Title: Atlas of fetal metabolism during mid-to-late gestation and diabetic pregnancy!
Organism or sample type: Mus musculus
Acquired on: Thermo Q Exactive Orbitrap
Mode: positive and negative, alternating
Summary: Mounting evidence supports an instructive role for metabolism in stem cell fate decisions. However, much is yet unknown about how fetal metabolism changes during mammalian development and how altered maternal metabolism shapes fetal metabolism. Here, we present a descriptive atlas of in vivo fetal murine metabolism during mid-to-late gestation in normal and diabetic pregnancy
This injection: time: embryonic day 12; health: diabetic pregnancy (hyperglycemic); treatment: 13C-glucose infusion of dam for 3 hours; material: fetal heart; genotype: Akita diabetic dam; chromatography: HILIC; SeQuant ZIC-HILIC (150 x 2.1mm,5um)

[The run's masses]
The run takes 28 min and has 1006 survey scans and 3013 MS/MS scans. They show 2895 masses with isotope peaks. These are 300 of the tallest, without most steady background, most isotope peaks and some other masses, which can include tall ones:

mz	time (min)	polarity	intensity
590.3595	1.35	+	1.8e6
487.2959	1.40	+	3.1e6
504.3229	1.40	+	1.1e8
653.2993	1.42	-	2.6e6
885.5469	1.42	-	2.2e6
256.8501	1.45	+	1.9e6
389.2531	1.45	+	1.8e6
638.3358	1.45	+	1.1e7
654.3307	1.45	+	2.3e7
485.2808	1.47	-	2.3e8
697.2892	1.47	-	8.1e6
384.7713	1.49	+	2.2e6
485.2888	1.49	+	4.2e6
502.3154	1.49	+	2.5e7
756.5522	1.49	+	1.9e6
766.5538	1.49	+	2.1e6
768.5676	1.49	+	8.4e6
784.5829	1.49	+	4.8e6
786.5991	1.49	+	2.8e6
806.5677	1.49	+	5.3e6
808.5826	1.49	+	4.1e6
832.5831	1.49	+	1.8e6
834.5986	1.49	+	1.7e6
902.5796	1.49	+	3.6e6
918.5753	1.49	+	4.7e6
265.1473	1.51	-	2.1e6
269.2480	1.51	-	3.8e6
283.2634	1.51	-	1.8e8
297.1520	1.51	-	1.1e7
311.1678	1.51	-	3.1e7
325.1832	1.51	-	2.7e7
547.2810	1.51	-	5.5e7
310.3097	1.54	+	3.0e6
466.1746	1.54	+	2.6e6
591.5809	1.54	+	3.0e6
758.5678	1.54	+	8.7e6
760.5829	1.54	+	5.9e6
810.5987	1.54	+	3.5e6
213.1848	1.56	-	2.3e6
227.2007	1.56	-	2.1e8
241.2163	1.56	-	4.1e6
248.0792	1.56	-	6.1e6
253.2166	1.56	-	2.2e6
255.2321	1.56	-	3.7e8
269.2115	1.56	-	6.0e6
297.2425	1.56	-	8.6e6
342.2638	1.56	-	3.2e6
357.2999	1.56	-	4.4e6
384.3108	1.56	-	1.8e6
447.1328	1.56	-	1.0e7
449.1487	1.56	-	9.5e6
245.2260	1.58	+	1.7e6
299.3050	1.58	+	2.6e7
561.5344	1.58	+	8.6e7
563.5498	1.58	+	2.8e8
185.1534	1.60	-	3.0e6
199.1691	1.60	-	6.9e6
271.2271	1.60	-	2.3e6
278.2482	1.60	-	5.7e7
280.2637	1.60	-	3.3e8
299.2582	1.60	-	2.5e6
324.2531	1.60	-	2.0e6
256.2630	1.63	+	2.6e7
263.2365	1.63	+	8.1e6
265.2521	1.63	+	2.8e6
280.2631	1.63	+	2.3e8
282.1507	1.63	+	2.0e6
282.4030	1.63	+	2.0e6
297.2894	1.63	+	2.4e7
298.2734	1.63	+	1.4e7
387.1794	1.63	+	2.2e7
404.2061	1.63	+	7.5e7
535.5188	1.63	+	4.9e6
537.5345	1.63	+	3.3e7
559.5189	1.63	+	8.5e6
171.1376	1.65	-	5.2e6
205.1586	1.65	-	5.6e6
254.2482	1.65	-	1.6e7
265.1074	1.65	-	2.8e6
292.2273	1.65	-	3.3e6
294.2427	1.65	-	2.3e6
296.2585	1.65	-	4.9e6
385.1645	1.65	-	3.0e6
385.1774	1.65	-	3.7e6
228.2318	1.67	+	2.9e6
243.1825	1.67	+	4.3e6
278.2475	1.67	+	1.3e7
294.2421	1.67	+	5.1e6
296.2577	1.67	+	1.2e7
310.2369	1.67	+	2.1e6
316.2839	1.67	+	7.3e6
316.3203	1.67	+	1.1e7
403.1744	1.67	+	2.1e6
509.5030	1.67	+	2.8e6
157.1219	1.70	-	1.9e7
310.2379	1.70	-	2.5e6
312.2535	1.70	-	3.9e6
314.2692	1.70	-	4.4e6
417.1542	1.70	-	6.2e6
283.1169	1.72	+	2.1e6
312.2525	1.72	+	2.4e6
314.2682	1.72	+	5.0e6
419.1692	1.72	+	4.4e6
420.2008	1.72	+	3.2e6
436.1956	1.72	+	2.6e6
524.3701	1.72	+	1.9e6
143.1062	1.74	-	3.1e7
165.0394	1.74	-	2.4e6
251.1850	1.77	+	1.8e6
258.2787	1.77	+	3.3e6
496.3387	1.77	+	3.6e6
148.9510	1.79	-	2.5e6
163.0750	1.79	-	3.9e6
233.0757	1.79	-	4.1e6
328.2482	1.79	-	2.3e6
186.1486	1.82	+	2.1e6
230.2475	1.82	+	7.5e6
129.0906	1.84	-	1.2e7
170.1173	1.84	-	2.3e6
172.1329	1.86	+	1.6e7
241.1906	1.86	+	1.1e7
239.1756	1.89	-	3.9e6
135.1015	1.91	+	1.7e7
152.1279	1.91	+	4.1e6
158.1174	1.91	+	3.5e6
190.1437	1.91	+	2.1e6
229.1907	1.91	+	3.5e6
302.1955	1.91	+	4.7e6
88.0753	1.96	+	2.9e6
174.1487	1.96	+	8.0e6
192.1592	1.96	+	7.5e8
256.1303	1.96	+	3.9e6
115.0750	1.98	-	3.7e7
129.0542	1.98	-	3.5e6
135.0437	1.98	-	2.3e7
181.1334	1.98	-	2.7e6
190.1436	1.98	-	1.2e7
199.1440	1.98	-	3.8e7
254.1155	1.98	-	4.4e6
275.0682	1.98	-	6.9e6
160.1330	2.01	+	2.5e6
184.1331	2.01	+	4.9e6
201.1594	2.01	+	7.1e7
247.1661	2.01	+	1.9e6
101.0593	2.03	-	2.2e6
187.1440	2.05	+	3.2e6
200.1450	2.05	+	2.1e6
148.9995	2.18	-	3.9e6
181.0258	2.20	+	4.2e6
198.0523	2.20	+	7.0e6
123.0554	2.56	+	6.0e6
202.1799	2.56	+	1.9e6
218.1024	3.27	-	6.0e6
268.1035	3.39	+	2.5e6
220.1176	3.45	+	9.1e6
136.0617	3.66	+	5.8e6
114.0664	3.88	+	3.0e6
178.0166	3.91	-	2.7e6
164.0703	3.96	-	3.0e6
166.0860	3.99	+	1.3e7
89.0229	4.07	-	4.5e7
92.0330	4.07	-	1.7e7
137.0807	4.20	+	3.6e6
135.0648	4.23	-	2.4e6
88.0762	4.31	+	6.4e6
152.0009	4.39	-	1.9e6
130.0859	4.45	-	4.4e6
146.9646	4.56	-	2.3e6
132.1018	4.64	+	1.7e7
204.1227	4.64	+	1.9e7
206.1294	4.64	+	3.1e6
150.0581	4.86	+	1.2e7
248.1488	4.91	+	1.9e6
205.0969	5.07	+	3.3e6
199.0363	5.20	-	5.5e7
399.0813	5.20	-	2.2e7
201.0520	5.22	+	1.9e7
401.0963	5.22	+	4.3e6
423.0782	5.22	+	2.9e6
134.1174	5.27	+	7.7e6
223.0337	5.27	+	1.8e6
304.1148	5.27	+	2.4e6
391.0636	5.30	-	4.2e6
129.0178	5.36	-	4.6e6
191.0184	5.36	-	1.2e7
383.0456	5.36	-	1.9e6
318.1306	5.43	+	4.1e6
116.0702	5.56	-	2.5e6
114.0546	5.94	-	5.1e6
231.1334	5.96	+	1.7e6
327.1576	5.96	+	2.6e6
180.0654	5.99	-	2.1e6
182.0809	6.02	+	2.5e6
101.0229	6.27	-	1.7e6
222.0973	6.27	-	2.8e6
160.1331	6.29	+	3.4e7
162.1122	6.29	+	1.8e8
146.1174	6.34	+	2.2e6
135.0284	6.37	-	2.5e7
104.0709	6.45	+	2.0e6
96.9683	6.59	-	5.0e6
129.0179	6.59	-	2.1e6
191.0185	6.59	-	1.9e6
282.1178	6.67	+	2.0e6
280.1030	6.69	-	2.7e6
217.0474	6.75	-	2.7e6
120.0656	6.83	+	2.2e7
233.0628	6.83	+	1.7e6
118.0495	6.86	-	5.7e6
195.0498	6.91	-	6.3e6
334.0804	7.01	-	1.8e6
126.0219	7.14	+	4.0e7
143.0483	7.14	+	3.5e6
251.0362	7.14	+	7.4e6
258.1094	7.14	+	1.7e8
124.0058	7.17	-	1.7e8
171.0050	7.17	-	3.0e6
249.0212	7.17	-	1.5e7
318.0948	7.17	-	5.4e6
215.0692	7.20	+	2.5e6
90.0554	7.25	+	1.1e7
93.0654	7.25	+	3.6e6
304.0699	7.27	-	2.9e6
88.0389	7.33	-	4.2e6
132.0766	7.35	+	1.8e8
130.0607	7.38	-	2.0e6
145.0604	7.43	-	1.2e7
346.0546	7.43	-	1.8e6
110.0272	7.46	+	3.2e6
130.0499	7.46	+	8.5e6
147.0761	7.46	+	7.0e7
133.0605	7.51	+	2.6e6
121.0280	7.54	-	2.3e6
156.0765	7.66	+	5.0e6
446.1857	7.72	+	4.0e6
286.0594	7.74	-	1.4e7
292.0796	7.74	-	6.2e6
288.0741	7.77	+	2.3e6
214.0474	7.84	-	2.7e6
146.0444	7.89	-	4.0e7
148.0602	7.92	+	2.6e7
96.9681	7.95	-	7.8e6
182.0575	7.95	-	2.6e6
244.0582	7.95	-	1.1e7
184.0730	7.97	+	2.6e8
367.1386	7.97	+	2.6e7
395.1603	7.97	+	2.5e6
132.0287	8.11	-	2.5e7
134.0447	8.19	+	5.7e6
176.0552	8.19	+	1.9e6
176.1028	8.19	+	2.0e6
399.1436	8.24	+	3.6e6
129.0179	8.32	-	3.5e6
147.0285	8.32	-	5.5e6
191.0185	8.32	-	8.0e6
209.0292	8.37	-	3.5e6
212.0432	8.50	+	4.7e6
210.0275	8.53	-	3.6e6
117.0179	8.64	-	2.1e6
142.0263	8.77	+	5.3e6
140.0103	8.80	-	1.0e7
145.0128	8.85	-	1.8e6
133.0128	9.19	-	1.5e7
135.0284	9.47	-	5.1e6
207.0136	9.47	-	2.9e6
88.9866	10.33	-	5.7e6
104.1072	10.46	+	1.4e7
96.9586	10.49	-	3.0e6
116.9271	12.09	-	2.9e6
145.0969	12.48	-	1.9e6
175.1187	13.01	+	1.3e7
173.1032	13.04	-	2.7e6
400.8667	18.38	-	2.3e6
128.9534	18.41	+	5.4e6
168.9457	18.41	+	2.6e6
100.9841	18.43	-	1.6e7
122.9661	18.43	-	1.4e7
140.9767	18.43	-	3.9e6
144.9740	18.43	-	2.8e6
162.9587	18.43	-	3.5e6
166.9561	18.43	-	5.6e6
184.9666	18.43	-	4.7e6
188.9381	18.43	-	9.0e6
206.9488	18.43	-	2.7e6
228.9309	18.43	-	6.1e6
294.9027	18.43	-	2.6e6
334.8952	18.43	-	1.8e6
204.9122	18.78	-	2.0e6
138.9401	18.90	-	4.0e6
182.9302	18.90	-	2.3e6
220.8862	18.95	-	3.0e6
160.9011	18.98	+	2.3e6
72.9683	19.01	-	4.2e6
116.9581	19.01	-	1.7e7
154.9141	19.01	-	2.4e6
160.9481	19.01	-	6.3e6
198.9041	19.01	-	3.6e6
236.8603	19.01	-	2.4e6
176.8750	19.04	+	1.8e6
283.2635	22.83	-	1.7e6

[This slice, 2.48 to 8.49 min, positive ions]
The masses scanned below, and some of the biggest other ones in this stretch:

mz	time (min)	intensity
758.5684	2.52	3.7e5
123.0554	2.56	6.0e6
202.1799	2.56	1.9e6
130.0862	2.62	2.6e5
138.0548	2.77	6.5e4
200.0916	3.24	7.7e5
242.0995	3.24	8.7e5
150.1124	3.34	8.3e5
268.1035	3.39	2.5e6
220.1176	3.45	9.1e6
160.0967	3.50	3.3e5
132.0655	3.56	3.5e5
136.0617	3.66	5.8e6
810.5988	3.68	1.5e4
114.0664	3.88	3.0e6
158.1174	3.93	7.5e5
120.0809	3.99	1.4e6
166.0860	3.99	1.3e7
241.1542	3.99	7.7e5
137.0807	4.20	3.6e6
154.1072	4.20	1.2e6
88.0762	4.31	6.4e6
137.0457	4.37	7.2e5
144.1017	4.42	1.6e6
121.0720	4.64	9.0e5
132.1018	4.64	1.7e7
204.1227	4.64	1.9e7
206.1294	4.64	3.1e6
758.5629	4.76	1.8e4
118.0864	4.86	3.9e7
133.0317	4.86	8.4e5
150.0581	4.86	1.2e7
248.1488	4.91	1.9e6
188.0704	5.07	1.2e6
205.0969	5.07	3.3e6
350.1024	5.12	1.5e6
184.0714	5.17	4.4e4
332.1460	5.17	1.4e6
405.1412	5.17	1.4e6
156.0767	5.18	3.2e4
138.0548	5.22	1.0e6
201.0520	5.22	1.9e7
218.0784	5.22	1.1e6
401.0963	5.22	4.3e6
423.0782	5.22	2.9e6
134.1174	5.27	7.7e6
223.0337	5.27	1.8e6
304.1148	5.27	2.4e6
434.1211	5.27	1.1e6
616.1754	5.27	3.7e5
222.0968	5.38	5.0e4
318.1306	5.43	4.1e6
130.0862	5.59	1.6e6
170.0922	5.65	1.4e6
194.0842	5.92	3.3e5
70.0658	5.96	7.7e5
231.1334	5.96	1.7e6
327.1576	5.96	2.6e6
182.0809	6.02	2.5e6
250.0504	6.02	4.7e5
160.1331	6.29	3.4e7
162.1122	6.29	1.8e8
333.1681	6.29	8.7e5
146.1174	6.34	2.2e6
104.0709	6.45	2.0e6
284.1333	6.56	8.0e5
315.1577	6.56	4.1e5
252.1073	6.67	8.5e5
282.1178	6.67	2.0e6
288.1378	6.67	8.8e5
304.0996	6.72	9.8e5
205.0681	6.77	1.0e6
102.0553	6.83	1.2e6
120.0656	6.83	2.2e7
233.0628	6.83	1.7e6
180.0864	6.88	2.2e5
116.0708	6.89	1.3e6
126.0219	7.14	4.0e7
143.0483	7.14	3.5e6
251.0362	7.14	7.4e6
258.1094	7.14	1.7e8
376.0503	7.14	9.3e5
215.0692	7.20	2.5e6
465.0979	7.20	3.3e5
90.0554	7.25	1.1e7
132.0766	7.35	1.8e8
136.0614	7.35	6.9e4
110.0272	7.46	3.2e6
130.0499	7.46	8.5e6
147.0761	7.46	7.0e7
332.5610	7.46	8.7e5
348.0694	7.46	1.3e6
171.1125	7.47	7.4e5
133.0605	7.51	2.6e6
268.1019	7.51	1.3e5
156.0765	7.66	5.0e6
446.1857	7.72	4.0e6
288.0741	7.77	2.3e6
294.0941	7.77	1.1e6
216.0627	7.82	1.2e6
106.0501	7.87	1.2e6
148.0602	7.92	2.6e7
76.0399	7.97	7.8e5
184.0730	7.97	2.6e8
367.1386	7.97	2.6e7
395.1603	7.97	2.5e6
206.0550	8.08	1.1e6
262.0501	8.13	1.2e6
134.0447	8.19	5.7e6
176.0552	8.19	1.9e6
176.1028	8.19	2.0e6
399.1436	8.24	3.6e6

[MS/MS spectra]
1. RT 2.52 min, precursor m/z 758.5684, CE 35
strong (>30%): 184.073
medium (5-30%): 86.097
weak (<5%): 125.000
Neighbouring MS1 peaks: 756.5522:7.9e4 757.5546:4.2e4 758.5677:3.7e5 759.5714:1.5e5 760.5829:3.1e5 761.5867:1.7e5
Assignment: Likely the lipid PC 34:2 (C42H80NO8P, [M+H]+). Confidence 0.89.
Peak formulas, by exact mass:
- 184.073 = C5H15NO4P+
- 125.000 = C2H6O4P+
- 86.097 = C5H12N+

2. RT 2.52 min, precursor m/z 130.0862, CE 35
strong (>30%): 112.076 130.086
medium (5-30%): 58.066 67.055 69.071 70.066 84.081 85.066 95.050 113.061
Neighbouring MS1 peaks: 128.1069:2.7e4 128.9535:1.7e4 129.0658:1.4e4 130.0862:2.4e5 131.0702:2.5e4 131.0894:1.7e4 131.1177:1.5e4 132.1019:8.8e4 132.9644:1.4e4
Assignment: Composition C6H12NO2+; not identified further. Confidence 1.00.
Peak formulas, by exact mass:
- 130.086 = precursor
- 113.061 = C6H9O2+ loss of NH3
- 112.076 = C6H10NO+ loss of H2O
- 95.050 = C6H7O+ loss of H2O + NH3
- 85.066 = C5H9O+ loss of CH3NO
- 84.081 = C5H10N+ loss of CH2O2
- 70.066 = C4H8N+ loss of C2H4O2
- 69.071 = C5H9+ loss of CH3NO2
- 67.055 = C5H7+ loss of CH5NO2
- 58.066 = C3H8N+ loss of C3H4O2

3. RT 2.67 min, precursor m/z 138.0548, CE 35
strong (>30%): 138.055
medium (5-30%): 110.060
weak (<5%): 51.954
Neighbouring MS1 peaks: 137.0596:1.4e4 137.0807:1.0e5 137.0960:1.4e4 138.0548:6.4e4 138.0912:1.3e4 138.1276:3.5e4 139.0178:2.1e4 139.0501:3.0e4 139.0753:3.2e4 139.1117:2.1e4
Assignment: Composition C7H8NO2+; not identified further. This scan alone may not settle the call. Confidence 0.96.
Peak formulas, by exact mass:
- 138.055 = precursor
- 110.060 = C6H8NO+ loss of CO

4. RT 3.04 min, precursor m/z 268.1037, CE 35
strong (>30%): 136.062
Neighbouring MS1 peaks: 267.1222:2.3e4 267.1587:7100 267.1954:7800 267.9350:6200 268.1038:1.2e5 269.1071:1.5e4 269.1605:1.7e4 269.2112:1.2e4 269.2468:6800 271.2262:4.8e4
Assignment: Composition C10H14N5O4+; not identified further. Confidence 0.99.
Chance of each structure for C10H13N5O4 [M+H]+:
- Adenosine, Nc1ncnc2c1ncn2C1OC(CO)C(O)C1O 15%
- 2-(hydroxymethyl)-5-(2-imino-1H-purin-9-yl)oxolane-3,4-diol, N=c1nc2c(c[nH]1)ncn2C1OC(CO)C(O)C1O 4%
- none of these 81%
Peak formulas, by exact mass:
- 136.062 = C5H6N5+

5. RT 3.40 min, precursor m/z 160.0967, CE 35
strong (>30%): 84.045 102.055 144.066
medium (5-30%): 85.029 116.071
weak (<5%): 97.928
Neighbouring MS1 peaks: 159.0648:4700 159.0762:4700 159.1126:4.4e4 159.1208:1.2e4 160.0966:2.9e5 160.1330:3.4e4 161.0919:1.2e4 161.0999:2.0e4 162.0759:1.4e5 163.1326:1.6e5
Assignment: Ion C7H14NO3+, likely [M+H]+ of C7H13NO3; structure open. Confidence 0.82.
Chance of each structure for C7H13NO3 [M+H]+:
- 2-(butanoylamino)propanoic acid, CCCC(=O)NC(C)C(=O)O 9%
- 2-(4-oxopentan-2-ylamino)acetic acid, CC(=O)CC(C)NCC(=O)O 3%
- none of these 88%
Peak formulas, by exact mass:
- 144.066 = C6H10NO3+ loss of CH4
- 116.071 = C5H10NO2+ loss of C2H4O
- 102.055 = C4H8NO2+ loss of C3H6O
- 85.029 = C4H5O2+ loss of C3H9NO
- 84.045 = C4H6NO+ loss of C3H8O2

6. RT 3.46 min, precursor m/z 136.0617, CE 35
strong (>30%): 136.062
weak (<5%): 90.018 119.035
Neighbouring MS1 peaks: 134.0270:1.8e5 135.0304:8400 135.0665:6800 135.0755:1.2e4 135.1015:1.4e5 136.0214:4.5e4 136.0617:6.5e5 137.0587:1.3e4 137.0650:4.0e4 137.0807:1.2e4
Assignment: Composition C5H6N5+; not identified further. Confidence 0.99.
Peak formulas, by exact mass:
- 136.062 = precursor
- 119.035 = C5H3N4+ loss of NH3

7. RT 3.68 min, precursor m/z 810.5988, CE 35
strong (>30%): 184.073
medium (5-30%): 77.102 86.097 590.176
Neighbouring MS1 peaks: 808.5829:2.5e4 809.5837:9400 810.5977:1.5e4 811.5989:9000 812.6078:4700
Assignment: [M+H]+ of PC 38:4, C46H84NO8P. Confidence 0.94.
Peak formulas, by exact mass:
- 184.073 = C5H15NO4P+
- 86.097 = C5H12N+

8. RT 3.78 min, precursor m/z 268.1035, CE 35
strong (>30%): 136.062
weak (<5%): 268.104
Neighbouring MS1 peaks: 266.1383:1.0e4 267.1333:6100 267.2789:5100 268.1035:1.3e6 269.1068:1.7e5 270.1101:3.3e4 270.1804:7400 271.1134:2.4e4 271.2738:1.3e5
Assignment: Composition C10H14N5O4+; not identified further. Confidence 1.00.
Chance of each structure for C10H13N5O4 [M+H]+:
- Adenosine, Nc1ncnc2c1ncn2C1OC(CO)C(O)C1O 27%
- 2-(hydroxymethyl)-5-(2-imino-1H-purin-9-yl)oxolane-3,4-diol, N=c1nc2c(c[nH]1)ncn2C1OC(CO)C(O)C1O 6%
- 2-(6-aminopurin-9-yl)-5-methoxyoxolane-3,4-diol, COC1OC(n2cnc3c(N)ncnc32)C(O)C1O 3%
- none of these 64%
Peak formulas, by exact mass:
- 268.104 = precursor
- 136.062 = C5H6N5+

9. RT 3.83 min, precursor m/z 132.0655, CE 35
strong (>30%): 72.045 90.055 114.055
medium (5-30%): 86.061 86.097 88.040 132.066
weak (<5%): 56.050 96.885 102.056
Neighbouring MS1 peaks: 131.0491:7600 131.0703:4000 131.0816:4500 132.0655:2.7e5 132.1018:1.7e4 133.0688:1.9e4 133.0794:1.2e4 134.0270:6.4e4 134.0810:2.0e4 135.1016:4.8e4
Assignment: Ion C5H10NO3+, likely [M+H]+ of C5H9NO3; structure open. Confidence 1.00.
Chance of each structure for C5H9NO3 [M+H]+:
- N-Acetyl-beta-alanine, CC(=O)NCCC(=O)O 43%
- N-acetylalanine, CC(=O)NC(C)C(=O)O 14%
- none of these 43%
Peak formulas, by exact mass:
- 132.066 = precursor
- 114.055 = C5H8NO2+ loss of H2O
- 102.056 = C4H8NO2+ loss of CH2O
- 90.055 = C3H8NO2+ loss of C2H2O
- 88.040 = C3H6NO2+ loss of C2H4O
- 86.061 = C4H8NO+ loss of CH2O2
- 72.045 = C3H6NO+ loss of C2H4O2
- 56.050 = C3H6N+ loss of C2H4O3

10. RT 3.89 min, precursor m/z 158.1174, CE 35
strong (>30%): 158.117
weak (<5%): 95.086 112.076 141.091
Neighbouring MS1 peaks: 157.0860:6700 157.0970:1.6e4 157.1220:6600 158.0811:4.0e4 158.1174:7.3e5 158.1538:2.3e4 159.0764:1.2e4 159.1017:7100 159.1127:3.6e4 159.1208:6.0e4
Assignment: Composition C8H16NO2+; not identified further. Confidence 1.00.
Peak formulas, by exact mass:
- 158.117 = precursor
- 141.091 = C8H13O2+ loss of NH3
- 112.076 = C6H10NO+ loss of C2H6O
- 95.086 = C7H11+ loss of CH5NO2

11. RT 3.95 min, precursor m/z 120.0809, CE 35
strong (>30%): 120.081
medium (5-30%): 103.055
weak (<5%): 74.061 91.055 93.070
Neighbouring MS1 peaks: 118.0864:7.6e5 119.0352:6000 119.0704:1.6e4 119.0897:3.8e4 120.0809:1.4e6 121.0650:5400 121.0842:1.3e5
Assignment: Composition C8H10N+; not identified further. May be an in-source fragment. Confidence 1.00.
Peak formulas, by exact mass:
- 120.081 = precursor
- 103.055 = C8H7+ loss of NH3
- 93.070 = C7H9+ loss of HCN
- 91.055 = C7H7+ loss of CH3N

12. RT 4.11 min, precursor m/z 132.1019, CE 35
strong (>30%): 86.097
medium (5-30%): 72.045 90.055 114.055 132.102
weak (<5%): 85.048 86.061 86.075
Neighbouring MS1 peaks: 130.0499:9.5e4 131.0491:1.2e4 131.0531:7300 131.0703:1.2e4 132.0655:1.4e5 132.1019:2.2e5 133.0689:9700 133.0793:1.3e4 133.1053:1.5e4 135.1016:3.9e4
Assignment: Ion C6H14NO2+, likely [M+H]+ of C6H13NO2; structure open. Confidence 0.95.
Chance of each structure for C6H13NO2 [M+H]+:
- Leucine, CC(C)CC(N)C(=O)O 27%
- Isoleucine, CCC(C)C(N)C(=O)O 6%
- none of these 67%
Peak formulas, by exact mass:
- 132.102 = precursor
- 90.055 = C3H8NO2+ loss of C3H6
- 86.097 = C5H12N+ loss of CH2O2
- 72.045 = C3H6NO+ loss of C3H8O

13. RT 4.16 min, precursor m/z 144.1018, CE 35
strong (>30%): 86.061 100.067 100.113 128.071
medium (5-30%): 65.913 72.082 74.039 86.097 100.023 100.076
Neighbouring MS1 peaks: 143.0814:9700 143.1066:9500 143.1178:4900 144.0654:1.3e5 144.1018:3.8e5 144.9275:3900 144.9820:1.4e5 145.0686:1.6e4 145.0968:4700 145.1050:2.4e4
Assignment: Composition C7H14NO2+; not identified further. Confidence 0.90.
Peak formulas, by exact mass:
- 128.071 = C6H10NO2+ loss of CH4
- 100.113 = C6H14N+ loss of CO2
- 100.076 = C5H10NO+ loss of C2H4O
- 86.097 = C5H12N+ loss of C2H2O2
- 86.061 = C4H8NO+ loss of C3H6O
- 72.082 = C4H10N+ loss of C3H4O2

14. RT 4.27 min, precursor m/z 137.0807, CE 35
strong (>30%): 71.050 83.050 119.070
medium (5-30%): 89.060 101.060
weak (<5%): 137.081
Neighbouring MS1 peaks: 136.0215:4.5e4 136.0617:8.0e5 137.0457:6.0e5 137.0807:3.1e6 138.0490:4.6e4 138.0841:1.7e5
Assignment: Composition C5H13O4+; not identified further. Confidence 1.00.
Peak formulas, by exact mass:
- 137.081 = precursor
- 119.070 = C5H11O3+ loss of H2O
- 101.060 = C5H9O2+ loss of 2 H2O
- 89.060 = C4H9O2+ loss of CH4O2
- 83.050 = C5H7O+ loss of 3 H2O
- 71.050 = C4H7O+

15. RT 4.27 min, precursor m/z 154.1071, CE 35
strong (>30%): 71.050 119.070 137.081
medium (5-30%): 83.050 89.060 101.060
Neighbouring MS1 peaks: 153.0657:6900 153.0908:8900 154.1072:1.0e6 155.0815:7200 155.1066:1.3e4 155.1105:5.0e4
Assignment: Likely Pentaerythritol, OCC(CO)(CO)CO (C5H12O4, [M+NH4]+). Confidence 0.74.
Chance of each structure for C5H12O4 [M+NH4]+:
- Pentaerythritol, OCC(CO)(CO)CO 74%
- 2-Methylerythritol, CC(O)(CO)C(O)CO 3%
- none of these 23%
Peak formulas, by exact mass:
- 137.081 = C5H13O4+ loss of NH3
- 119.070 = C5H11O3+ loss of H2O + NH3
- 101.060 = C5H9O2+ loss of 2 H2O + NH3
- 89.060 = C4H9O2+
- 83.050 = C5H7O+
- 71.050 = C4H7O+

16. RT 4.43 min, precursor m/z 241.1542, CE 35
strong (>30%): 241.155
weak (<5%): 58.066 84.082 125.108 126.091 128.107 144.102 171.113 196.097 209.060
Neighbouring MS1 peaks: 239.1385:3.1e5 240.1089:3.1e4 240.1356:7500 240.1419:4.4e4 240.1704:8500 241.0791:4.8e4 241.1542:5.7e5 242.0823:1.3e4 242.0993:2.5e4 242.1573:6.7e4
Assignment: Best ion formula, uncertain: C12H21N2O3+. Confidence 0.78.
Peak formulas, by exact mass:
- 241.155 = precursor
- 196.097 = C10H14NO3+ loss of C2H7N
- 171.113 = C8H15N2O2+ loss of C4H6O
- 144.102 = C7H14NO2+ loss of C5H7NO
- 128.107 = C7H14NO+
- 126.091 = C7H12NO+
- 125.108 = C7H13N2+
- 84.082 = C5H10N+
- 58.066 = C3H8N+

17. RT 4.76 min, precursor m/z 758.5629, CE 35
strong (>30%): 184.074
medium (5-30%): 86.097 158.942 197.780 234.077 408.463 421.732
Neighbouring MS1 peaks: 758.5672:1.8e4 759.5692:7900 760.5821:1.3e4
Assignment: Likely the lipid PC 34:2 (C42H80NO8P, [M+H]+). This scan alone may not settle the call. Confidence 0.81.
Peak formulas, by exact mass:
- 234.077 = C12H12NO4+
- 184.074 = C5H15NO4P+
- 86.097 = C5H12N+

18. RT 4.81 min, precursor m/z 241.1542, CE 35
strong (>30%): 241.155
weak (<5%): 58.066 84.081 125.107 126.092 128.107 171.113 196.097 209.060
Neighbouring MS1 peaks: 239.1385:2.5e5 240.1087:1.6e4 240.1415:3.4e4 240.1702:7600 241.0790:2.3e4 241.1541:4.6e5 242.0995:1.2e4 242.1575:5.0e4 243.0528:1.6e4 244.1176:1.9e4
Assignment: Best ion formula, uncertain: C12H21N2O3+. Confidence 0.78.
Peak formulas, by exact mass:
- 241.155 = precursor
- 196.097 = C10H14NO3+ loss of C2H7N
- 171.113 = C8H15N2O2+ loss of C4H6O
- 128.107 = C7H14NO+
- 126.092 = C7H12NO+
- 125.107 = C7H13N2+
- 84.081 = C5H10N+
- 58.066 = C3H8N+

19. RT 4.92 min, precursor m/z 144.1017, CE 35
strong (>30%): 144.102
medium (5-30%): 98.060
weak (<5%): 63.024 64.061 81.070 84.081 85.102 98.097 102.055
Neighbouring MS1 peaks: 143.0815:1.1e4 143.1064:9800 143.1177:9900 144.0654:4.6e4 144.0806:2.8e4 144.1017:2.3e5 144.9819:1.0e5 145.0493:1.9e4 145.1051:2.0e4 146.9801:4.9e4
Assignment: Composition C7H14NO2+; not identified further. Confidence 1.00.
Peak formulas, by exact mass:
- 144.102 = precursor
- 102.055 = C4H8NO2+ loss of C3H6
- 98.097 = C6H12N+ loss of CH2O2
- 98.060 = C5H8NO+ loss of C2H6O
- 84.081 = C5H10N+ loss of C2H4O2
- 81.070 = C6H9+ loss of CH5NO2
- 63.024 = C5H3+

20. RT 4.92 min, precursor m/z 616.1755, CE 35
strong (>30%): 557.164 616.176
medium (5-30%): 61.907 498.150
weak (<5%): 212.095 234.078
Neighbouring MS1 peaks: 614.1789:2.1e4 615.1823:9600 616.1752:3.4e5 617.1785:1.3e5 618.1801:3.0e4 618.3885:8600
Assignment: Formula candidates: C28H30N3O13+, score 0.12. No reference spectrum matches.

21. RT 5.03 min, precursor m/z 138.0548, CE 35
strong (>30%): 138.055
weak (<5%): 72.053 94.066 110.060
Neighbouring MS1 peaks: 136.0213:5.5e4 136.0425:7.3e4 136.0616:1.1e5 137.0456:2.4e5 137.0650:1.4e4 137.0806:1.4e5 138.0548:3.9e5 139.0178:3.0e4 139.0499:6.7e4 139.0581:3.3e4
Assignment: Composition C7H8NO2+; not identified further. Confidence 0.97.
Peak formulas, by exact mass:
- 138.055 = precursor
- 110.060 = C6H8NO+ loss of CO
- 94.066 = C6H8N+ loss of CO2

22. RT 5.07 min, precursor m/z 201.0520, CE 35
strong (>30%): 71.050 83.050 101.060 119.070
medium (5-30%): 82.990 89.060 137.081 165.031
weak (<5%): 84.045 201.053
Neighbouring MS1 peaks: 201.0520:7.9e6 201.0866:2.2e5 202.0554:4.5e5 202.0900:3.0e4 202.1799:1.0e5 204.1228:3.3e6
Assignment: Likely OCC(CO)(CO)COP(O)O (C5H13O6P, [M+H]+). Confidence 0.72.
Chance of each structure for C5H13O6P [M+H]+:
- OCC(CO)(CO)COP(O)O 72%
- none of these 28%
Peak formulas, by exact mass:
- 201.053 = precursor
- 165.031 = C5H10O4P+ loss of 2 H2O
- 119.070 = C5H11O3+ from *CC(CO)(CO)CO
- 101.060 = C5H9O2+
- 89.060 = C4H9O2+
- 83.050 = C5H7O+
- 82.990 = H4O3P+
- 71.050 = C4H7O+

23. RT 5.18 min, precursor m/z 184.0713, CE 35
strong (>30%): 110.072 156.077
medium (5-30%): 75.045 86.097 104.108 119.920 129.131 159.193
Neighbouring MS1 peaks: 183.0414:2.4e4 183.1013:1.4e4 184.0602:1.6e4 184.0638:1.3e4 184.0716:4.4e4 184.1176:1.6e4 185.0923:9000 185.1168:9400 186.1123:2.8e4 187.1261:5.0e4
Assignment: Likely 2-formamido-3-(1H-imidazol-5-yl)propanoic acid, O=CNC(Cc1cnc[nH]1)C(=O)O (C7H9N3O3, [M+H]+). Confidence 0.70. Class: Carboxylic acids and derivatives. The spectrum may be mixed.
Chance of each structure for C7H9N3O3 [M+H]+:
- 2-formamido-3-(1H-imidazol-5-yl)propanoic acid, O=CNC(Cc1cnc[nH]1)C(=O)O 70%
- none of these 30%
Peak formulas, by exact mass:
- 156.077 = C6H10N3O2+ loss of CO
- 110.072 = C5H8N3+ histidine immonium
- 75.045 = C3H7O2+

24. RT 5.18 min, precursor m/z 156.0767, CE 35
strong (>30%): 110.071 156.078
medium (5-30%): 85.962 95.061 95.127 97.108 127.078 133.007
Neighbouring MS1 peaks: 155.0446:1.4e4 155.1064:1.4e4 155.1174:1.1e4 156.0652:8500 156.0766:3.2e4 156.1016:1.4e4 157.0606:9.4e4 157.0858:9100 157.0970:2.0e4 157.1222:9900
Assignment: Composition C6H10N3O2+; not identified further. May be an in-source fragment. Confidence 0.99.
Peak formulas, by exact mass:
- 156.078 = precursor
- 110.071 = C5H8N3+ loss of CH2O2
- 95.061 = C5H7N2+ loss of CH3NO2

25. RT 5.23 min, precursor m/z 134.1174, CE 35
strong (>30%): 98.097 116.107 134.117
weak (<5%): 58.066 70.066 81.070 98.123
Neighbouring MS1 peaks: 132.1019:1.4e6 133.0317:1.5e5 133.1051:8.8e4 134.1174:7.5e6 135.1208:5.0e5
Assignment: Putatively Diisopropanolamine (C6H15NO2, [M+H]+): CC(O)CNCC(C)O.
Peak formulas, by exact mass:
- 134.117 = precursor
- 116.107 = C6H14NO+ loss of H2O
- 98.097 = C6H12N+ loss of 2 H2O
- 81.070 = C6H9+ loss of 2 H2O + NH3
- 70.066 = C4H8N+
- 58.066 = C3H8N+ loss of C3H8O2

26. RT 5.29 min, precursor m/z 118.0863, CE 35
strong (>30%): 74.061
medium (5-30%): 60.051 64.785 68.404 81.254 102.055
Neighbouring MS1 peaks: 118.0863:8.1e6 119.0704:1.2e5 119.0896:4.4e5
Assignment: Composition C5H12NO2+; not identified further. Confidence 0.95.
Peak formulas, by exact mass:
- 102.055 = C4H8NO2+ loss of CH4
- 74.061 = C3H8NO+ loss of C2H4O

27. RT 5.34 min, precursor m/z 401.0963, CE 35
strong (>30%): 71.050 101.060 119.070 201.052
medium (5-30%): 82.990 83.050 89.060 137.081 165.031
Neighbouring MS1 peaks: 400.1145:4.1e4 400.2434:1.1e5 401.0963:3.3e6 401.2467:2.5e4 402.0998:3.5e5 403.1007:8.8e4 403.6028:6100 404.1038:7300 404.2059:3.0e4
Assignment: This mass peaks at the same time as that of scan 22, and the two masses fit one molecule, C5H13O6P, as [M+H]+ there and [2M+H]+ here. So this ion is probably C10H27O12P2+.
Peak formulas, by exact mass:
- 201.052 = C5H14O6P+
- 165.031 = C5H10O4P+
- 137.081 = C5H13O4+
- 119.070 = C5H11O3+
- 101.060 = C5H9O2+
- 89.060 = C4H9O2+
- 83.050 = C5H7O+
- 82.990 = H4O3P+
- 71.050 = C4H7O+

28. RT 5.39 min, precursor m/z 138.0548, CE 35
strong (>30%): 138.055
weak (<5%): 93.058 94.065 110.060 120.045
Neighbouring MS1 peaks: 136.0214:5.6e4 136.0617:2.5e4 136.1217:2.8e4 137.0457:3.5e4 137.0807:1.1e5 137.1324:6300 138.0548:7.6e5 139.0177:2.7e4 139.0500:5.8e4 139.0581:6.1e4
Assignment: Composition C7H8NO2+; not identified further. May be an in-source fragment. Confidence 1.00.
Peak formulas, by exact mass:
- 138.055 = precursor
- 120.045 = C7H6NO+ loss of H2O
- 110.060 = C6H8NO+ loss of CO
- 94.065 = C6H8N+ loss of CO2
- 93.058 = C6H7N+•

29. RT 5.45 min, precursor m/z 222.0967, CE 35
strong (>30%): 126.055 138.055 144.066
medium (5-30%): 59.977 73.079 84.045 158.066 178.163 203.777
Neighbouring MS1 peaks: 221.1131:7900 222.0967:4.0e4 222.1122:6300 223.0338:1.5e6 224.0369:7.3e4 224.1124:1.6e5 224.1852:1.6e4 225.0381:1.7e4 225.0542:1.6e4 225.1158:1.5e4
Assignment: Tentatively N-acetylglucosamine, CC(=O)NC1C(O)OC(CO)C(O)C1O or a related isomer (C8H15NO6, [M+H]+). Confidence 0.64.
Chance of each structure for C8H15NO6 [M+H]+:
- N-acetylglucosamine, CC(=O)NC1C(O)OC(CO)C(O)C1O 16%
- N-Acetyl-D-Mannosamine, CC(=O)NC(C=O)C(O)C(O)C(O)CO 10%
- CC(=O)NC1C(O)C(O)COC1(O)CO 4%
- CC(=O)NC1(O)COC(CO)C(O)C1O 3%
- none of these 67%
Peak formulas, by exact mass:
- 144.066 = C6H10NO3+ loss of C2H6O3
- 138.055 = C7H8NO2+
- 126.055 = C6H8NO2+
- 84.045 = C4H6NO+

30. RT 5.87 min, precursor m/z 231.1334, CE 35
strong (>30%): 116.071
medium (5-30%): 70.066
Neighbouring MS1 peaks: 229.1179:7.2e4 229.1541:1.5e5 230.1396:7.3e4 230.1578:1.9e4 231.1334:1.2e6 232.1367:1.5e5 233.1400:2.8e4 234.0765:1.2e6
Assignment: Composition C10H19N2O4+; not identified further. Confidence 1.00.
Peak formulas, by exact mass:
- 116.071 = C5H10NO2+
- 70.066 = C4H8N+

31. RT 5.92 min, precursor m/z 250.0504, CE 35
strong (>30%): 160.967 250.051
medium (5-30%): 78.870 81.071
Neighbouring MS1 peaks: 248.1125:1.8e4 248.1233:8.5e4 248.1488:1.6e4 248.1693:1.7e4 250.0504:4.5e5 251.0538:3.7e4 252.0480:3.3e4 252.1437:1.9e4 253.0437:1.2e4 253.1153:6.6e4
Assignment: Composition C7H17KNO4S+; not identified further. Another ion of the same compound would help confirm this. Confidence 0.97.
Peak formulas, by exact mass:
- 250.051 = precursor
- 160.967 = C3H6KO3S+ loss of C4H11NO

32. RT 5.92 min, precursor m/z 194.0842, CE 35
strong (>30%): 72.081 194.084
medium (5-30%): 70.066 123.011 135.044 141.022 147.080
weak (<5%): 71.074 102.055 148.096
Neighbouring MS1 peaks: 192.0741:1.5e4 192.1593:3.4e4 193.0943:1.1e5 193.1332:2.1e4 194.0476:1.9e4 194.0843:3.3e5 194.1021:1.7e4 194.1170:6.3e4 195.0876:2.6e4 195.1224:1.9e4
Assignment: Best ion formula, uncertain: C7H16NO3S+. Confidence 0.77.
Peak formulas, by exact mass:
- 194.084 = precursor
- 148.096 = C6H14NO3+ loss of CH2S
- 123.011 = C3H7O3S+ loss of C4H9N
- 102.055 = C4H8NO2+ loss of C3H8OS
- 72.081 = C4H10N+
- 70.066 = C4H8N+

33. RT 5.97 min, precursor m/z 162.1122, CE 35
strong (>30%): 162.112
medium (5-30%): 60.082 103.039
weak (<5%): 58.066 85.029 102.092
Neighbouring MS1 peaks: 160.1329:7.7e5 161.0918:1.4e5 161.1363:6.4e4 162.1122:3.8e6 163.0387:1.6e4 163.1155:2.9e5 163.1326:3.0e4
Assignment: Composition C7H16NO3+; not identified further. Confidence 1.00.
Peak formulas, by exact mass:
- 162.112 = precursor
- 103.039 = C4H7O3+ loss of C3H9N
- 102.092 = C5H12NO+ loss of C2H4O2
- 85.029 = C4H5O2+
- 60.082 = C3H10N+

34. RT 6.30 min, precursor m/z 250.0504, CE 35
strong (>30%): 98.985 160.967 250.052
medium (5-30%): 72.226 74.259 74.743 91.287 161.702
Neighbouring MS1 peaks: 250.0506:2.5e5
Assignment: Likely inorganic or metal-containing ion. Confidence 0.80.

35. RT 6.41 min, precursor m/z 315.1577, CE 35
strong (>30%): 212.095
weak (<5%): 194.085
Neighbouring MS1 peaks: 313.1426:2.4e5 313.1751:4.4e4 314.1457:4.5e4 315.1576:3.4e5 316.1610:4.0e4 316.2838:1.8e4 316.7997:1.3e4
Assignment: Formula candidates: C13H24N4O3P+, score 0.24. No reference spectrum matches.

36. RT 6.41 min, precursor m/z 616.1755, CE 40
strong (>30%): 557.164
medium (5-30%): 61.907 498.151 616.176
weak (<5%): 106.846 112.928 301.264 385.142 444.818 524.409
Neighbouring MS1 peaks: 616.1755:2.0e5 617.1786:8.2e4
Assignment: Formula candidates: C28H30N3O13+, score 0.11. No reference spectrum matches.

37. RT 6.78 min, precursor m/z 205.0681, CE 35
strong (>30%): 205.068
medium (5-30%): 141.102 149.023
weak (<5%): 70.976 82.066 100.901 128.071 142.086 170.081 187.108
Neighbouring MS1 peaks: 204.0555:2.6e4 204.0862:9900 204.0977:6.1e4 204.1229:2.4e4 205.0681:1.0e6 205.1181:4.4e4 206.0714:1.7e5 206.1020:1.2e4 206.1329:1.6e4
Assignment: Best ion formula, uncertain: C6H14NaO6+.

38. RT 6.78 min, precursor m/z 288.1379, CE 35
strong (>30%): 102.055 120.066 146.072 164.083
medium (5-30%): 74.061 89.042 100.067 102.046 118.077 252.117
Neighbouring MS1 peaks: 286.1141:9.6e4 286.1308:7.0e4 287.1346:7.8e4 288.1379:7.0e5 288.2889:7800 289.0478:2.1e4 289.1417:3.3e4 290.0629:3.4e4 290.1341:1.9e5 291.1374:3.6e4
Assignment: Losses from the precursor: 2 H2O to 252.117. Low-mass fragments fit 120.066 C4H10NO3+, 102.055 C4H8NO2+, 74.061 C3H8NO+. Formula candidates: C12H22N3O3S+, score 0.09. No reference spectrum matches.

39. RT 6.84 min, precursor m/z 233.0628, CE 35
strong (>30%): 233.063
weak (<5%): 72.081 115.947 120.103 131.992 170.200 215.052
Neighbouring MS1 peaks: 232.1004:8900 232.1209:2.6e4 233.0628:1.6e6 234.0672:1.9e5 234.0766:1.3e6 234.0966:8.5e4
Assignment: Composition C7H14NaO7+; not identified further. Another ion of the same compound would help confirm this.

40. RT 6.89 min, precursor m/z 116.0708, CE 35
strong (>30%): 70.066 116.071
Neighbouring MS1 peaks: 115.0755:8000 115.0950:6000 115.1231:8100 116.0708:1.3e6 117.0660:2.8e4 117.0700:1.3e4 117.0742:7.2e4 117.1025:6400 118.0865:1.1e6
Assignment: Likely Proline, O=C(O)C1CCCN1 (C5H9NO2, [M+H]+). This scan alone may not settle the call. Confidence 0.85.
Chance of each structure for C5H9NO2 [M+H]+:
- Proline, O=C(O)C1CCCN1 85%
- none of these 15%
Peak formulas, by exact mass:
- 116.071 = precursor
- 70.066 = C4H8N+ pyrrolinium (proline/pyrrolidine immonium)

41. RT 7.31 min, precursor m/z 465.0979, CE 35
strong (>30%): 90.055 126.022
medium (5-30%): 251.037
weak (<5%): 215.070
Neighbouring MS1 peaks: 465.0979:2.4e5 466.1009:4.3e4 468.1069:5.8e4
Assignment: Low-mass fragments fit 90.055 C3H8NO2+. Formula candidates: C13H23N4NaO11P+, score 0.43. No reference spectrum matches.

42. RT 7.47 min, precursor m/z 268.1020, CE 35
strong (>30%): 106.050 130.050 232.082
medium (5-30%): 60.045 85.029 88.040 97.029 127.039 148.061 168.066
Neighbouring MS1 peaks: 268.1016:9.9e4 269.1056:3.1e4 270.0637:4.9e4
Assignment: Losses from the precursor: 2 H2O to 232.082, C6H10O5 to 106.050, C6H12O6 to 88.040. Low-mass fragments fit 130.050 C5H8NO3+, 127.039 C6H7O3+, 106.050 C3H8NO3+, 97.029 C5H5O2+, 88.040 C3H6NO2+, 85.029 C4H5O2+, 60.045 C2H6NO+. No formula scored well. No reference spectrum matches.

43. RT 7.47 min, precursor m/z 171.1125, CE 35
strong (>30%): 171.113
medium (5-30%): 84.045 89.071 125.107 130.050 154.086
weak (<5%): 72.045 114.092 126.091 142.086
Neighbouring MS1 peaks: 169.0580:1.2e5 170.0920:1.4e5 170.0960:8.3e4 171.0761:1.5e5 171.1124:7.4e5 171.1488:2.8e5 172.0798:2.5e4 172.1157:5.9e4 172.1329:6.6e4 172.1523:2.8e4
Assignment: Ion C8H15N2O2+, likely [M+H]+ of C8H14N2O2; structure open. Confidence 0.94.
Chance of each structure for C8H14N2O2 [M+H]+:
- 2-(2-cyanoethylamino)-3-methylbutanoic acid, CC(C)C(NCCC#N)C(=O)O 7%
- CC1=NCCCCC(C(=O)O)N1 6%
- none of these 87%
Peak formulas, by exact mass:
- 171.113 = precursor
- 154.086 = C8H12NO2+ loss of NH3
- 142.086 = C7H12NO2+ loss of CH3N
- 126.091 = C7H12NO+ loss of CH3NO
- 125.107 = C7H13N2+ loss of CH2O2
- 114.092 = C6H12NO+ loss of C2H3NO
- 89.071 = C3H9N2O+ loss of C5H6O
- 84.045 = C4H6NO+ loss of C4H9NO
- 72.045 = C3H6NO+ loss of C5H9NO

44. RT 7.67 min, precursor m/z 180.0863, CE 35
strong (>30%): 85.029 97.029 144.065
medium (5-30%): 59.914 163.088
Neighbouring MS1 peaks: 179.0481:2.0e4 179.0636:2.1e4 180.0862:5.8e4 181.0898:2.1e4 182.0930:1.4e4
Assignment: Losses from the precursor: 2 H2O to 144.065. No formula scored well. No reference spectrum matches.

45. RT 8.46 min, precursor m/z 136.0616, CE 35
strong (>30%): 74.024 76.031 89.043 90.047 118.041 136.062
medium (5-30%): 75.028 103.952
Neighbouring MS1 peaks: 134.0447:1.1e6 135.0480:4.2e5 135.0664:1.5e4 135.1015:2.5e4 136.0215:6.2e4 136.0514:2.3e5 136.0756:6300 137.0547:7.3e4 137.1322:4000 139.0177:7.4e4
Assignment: Best ion formula, uncertain: C5H6N5+. May be an in-source fragment. Much of the strong signal is not assigned to this ion. The spectrum may be mixed.

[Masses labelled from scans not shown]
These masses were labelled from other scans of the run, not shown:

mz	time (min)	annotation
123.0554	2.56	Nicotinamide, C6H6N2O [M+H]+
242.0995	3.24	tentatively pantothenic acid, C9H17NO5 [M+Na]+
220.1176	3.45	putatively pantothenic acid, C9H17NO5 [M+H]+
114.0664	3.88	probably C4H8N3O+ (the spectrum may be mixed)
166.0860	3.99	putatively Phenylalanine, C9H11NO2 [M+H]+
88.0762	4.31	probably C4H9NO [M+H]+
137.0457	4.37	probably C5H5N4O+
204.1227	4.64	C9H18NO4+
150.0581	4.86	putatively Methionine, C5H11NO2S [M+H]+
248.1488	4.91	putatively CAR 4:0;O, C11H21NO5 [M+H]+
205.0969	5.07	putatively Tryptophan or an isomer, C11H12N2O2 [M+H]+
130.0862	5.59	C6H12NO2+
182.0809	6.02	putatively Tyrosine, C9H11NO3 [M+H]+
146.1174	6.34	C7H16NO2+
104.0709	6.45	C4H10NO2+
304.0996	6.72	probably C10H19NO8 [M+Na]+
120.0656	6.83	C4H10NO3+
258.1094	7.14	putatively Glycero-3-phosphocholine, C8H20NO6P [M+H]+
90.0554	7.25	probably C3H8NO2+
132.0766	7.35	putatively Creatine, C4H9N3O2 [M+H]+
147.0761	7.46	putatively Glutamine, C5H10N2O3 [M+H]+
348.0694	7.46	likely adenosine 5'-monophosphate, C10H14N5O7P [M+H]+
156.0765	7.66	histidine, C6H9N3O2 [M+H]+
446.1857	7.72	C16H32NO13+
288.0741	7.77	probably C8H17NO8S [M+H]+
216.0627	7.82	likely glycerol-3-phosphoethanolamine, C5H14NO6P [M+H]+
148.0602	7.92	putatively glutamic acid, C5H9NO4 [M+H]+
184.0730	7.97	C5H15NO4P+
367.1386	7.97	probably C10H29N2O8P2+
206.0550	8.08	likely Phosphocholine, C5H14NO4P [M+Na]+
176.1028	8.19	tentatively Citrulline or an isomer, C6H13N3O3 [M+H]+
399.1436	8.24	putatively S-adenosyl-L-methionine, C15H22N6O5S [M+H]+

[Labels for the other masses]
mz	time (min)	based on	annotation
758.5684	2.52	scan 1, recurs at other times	likely PC 34:2, C42H80NO8P [M+H]+ (perhaps background, or a peak's tail)
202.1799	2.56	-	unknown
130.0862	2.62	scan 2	C6H12NO2+
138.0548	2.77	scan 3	probably C7H8NO2+
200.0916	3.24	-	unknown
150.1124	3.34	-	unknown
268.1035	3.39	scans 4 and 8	C10H14N5O4+
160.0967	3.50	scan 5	probably C7H13NO3 [M+H]+
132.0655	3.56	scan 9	probably C5H9NO3 [M+H]+
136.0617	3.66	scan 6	C5H6N5+
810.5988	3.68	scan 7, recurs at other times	PC 38:4, C46H84NO8P [M+H]+ (perhaps background, or a peak's tail)
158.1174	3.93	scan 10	C8H16NO2+
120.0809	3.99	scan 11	C8H10N+
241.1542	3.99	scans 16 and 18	tentatively C12H21N2O3+
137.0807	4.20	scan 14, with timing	probably [M+H]+ of the molecule that gives 154.1072 (likely Pentaerythritol)
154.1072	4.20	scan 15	likely Pentaerythritol, C5H12O4 [M+NH4]+
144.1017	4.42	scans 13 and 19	C7H14NO2+
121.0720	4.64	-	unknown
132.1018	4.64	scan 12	probably C6H13NO2 [M+H]+
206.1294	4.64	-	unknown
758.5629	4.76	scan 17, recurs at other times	likely PC 34:2, C42H80NO8P [M+H]+ (perhaps background, or a peak's tail)
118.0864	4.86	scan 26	C5H12NO2+
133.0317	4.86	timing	probably [M+H-NH3]+ of the molecule that gives 150.0581 (putatively Methionine)
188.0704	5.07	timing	probably [M+H-NH3]+ of the molecule that gives 205.0969 (putatively Tryptophan or an isomer)
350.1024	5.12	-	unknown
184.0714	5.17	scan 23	likely 2-formamido-3-(1H-imidazol-5-yl)propanoic acid, C7H9N3O3 [M+H]+ (the spectrum may be mixed)
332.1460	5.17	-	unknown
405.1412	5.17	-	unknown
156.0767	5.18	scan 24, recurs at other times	C6H10N3O2+ (perhaps background, or a peak's tail)
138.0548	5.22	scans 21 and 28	C7H8NO2+
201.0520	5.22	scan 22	likely OCC(CO)(CO)COP(O)O, C5H13O6P [M+H]+, usually a lab contaminant
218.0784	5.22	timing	probably [M+NH4]+ of the molecule that gives 201.0520 (likely OCC(CO)(CO)COP(O)O), usually a lab contaminant
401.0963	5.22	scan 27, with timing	probably [2M+H]+ of the molecule that gives 201.0520 (likely OCC(CO)(CO)COP(O)O), usually a lab contaminant
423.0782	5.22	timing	probably [2M+Na]+ of the molecule that gives 201.0520 (likely OCC(CO)(CO)COP(O)O), usually a lab contaminant
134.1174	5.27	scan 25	putatively Diisopropanolamine, C6H15NO2 [M+H]+, usually a lab contaminant
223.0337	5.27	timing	probably [M+Na]+ of the molecule that gives 201.0520 (likely OCC(CO)(CO)COP(O)O), usually a lab contaminant
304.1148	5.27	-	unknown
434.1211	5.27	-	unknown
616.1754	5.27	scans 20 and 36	unknown
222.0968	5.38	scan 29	tentatively N-acetylglucosamine or an isomer, C8H15NO6 [M+H]+
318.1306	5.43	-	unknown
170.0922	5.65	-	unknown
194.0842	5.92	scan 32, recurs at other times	tentatively C7H16NO3S+ (perhaps background, or a peak's tail)
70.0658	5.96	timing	probably an in-source fragment of the molecule that gives 231.1334 (C10H19N2O4+)
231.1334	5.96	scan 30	C10H19N2O4+
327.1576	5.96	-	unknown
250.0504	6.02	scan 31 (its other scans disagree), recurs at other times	probably C7H17KNO4S+ (perhaps background, or a peak's tail)
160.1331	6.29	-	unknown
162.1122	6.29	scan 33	C7H16NO3+
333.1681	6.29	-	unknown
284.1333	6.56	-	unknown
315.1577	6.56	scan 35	unknown
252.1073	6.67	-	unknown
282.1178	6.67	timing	probably [M+H]+ of the molecule that gives 304.0996 (C10H19NO8)
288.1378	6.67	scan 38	unknown
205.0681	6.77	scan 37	tentatively C6H14NaO6+
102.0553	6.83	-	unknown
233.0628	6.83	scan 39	probably C7H14NaO7+
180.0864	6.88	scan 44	unknown
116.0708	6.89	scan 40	likely Proline, C5H9NO2 [M+H]+
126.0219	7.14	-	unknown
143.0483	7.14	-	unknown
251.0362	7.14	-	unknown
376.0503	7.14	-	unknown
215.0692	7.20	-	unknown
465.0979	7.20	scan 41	unknown
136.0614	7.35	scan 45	tentatively C5H6N5+ (the spectrum may be mixed)
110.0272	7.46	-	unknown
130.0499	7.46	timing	probably [M+H-NH3]+ of the molecule that gives 147.0761 (putatively Glutamine)
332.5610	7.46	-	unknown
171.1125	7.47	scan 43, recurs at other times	probably C8H14N2O2 [M+H]+ (perhaps background, or a peak's tail)
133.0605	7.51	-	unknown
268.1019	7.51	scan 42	unknown
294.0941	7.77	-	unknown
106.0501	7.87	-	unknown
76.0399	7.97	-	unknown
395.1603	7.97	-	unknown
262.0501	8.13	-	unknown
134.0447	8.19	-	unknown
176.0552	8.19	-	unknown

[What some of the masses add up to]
- At 4.20 min, 2 masses probably come from one molecule, likely Pentaerythritol (C5H12O4): 154.1072 [M+NH4]+ and 137.0807 [M+H]+.
- At 4.86 min, 2 masses probably come from one molecule, putatively Methionine (C5H11NO2S): 150.0581 [M+H]+ and 133.0317 [M+H-NH3]+.
- At 5.07 min, 2 masses probably come from one molecule, putatively Tryptophan or an isomer (C11H12N2O2): 205.0969 [M+H]+ and 188.0704 [M+H-NH3]+.
- At 5.22 min, 5 masses probably come from one molecule, likely OCC(CO)(CO)COP(O)O (C5H13O6P), usually a lab contaminant: 201.0520 [M+H]+, 223.0337 [M+Na]+, 218.0784 [M+NH4]+, 401.0963 [2M+H]+ and 423.0782 [2M+Na]+.
- At 6.72 min, 2 masses probably come from one molecule, C10H19NO8: 304.0996 [M+Na]+ and 282.1178 [M+H]+.
- At 7.46 min, 2 masses probably come from one molecule, putatively Glutamine (C5H10N2O3): 147.0761 [M+H]+ and 130.0499 [M+H-NH3]+.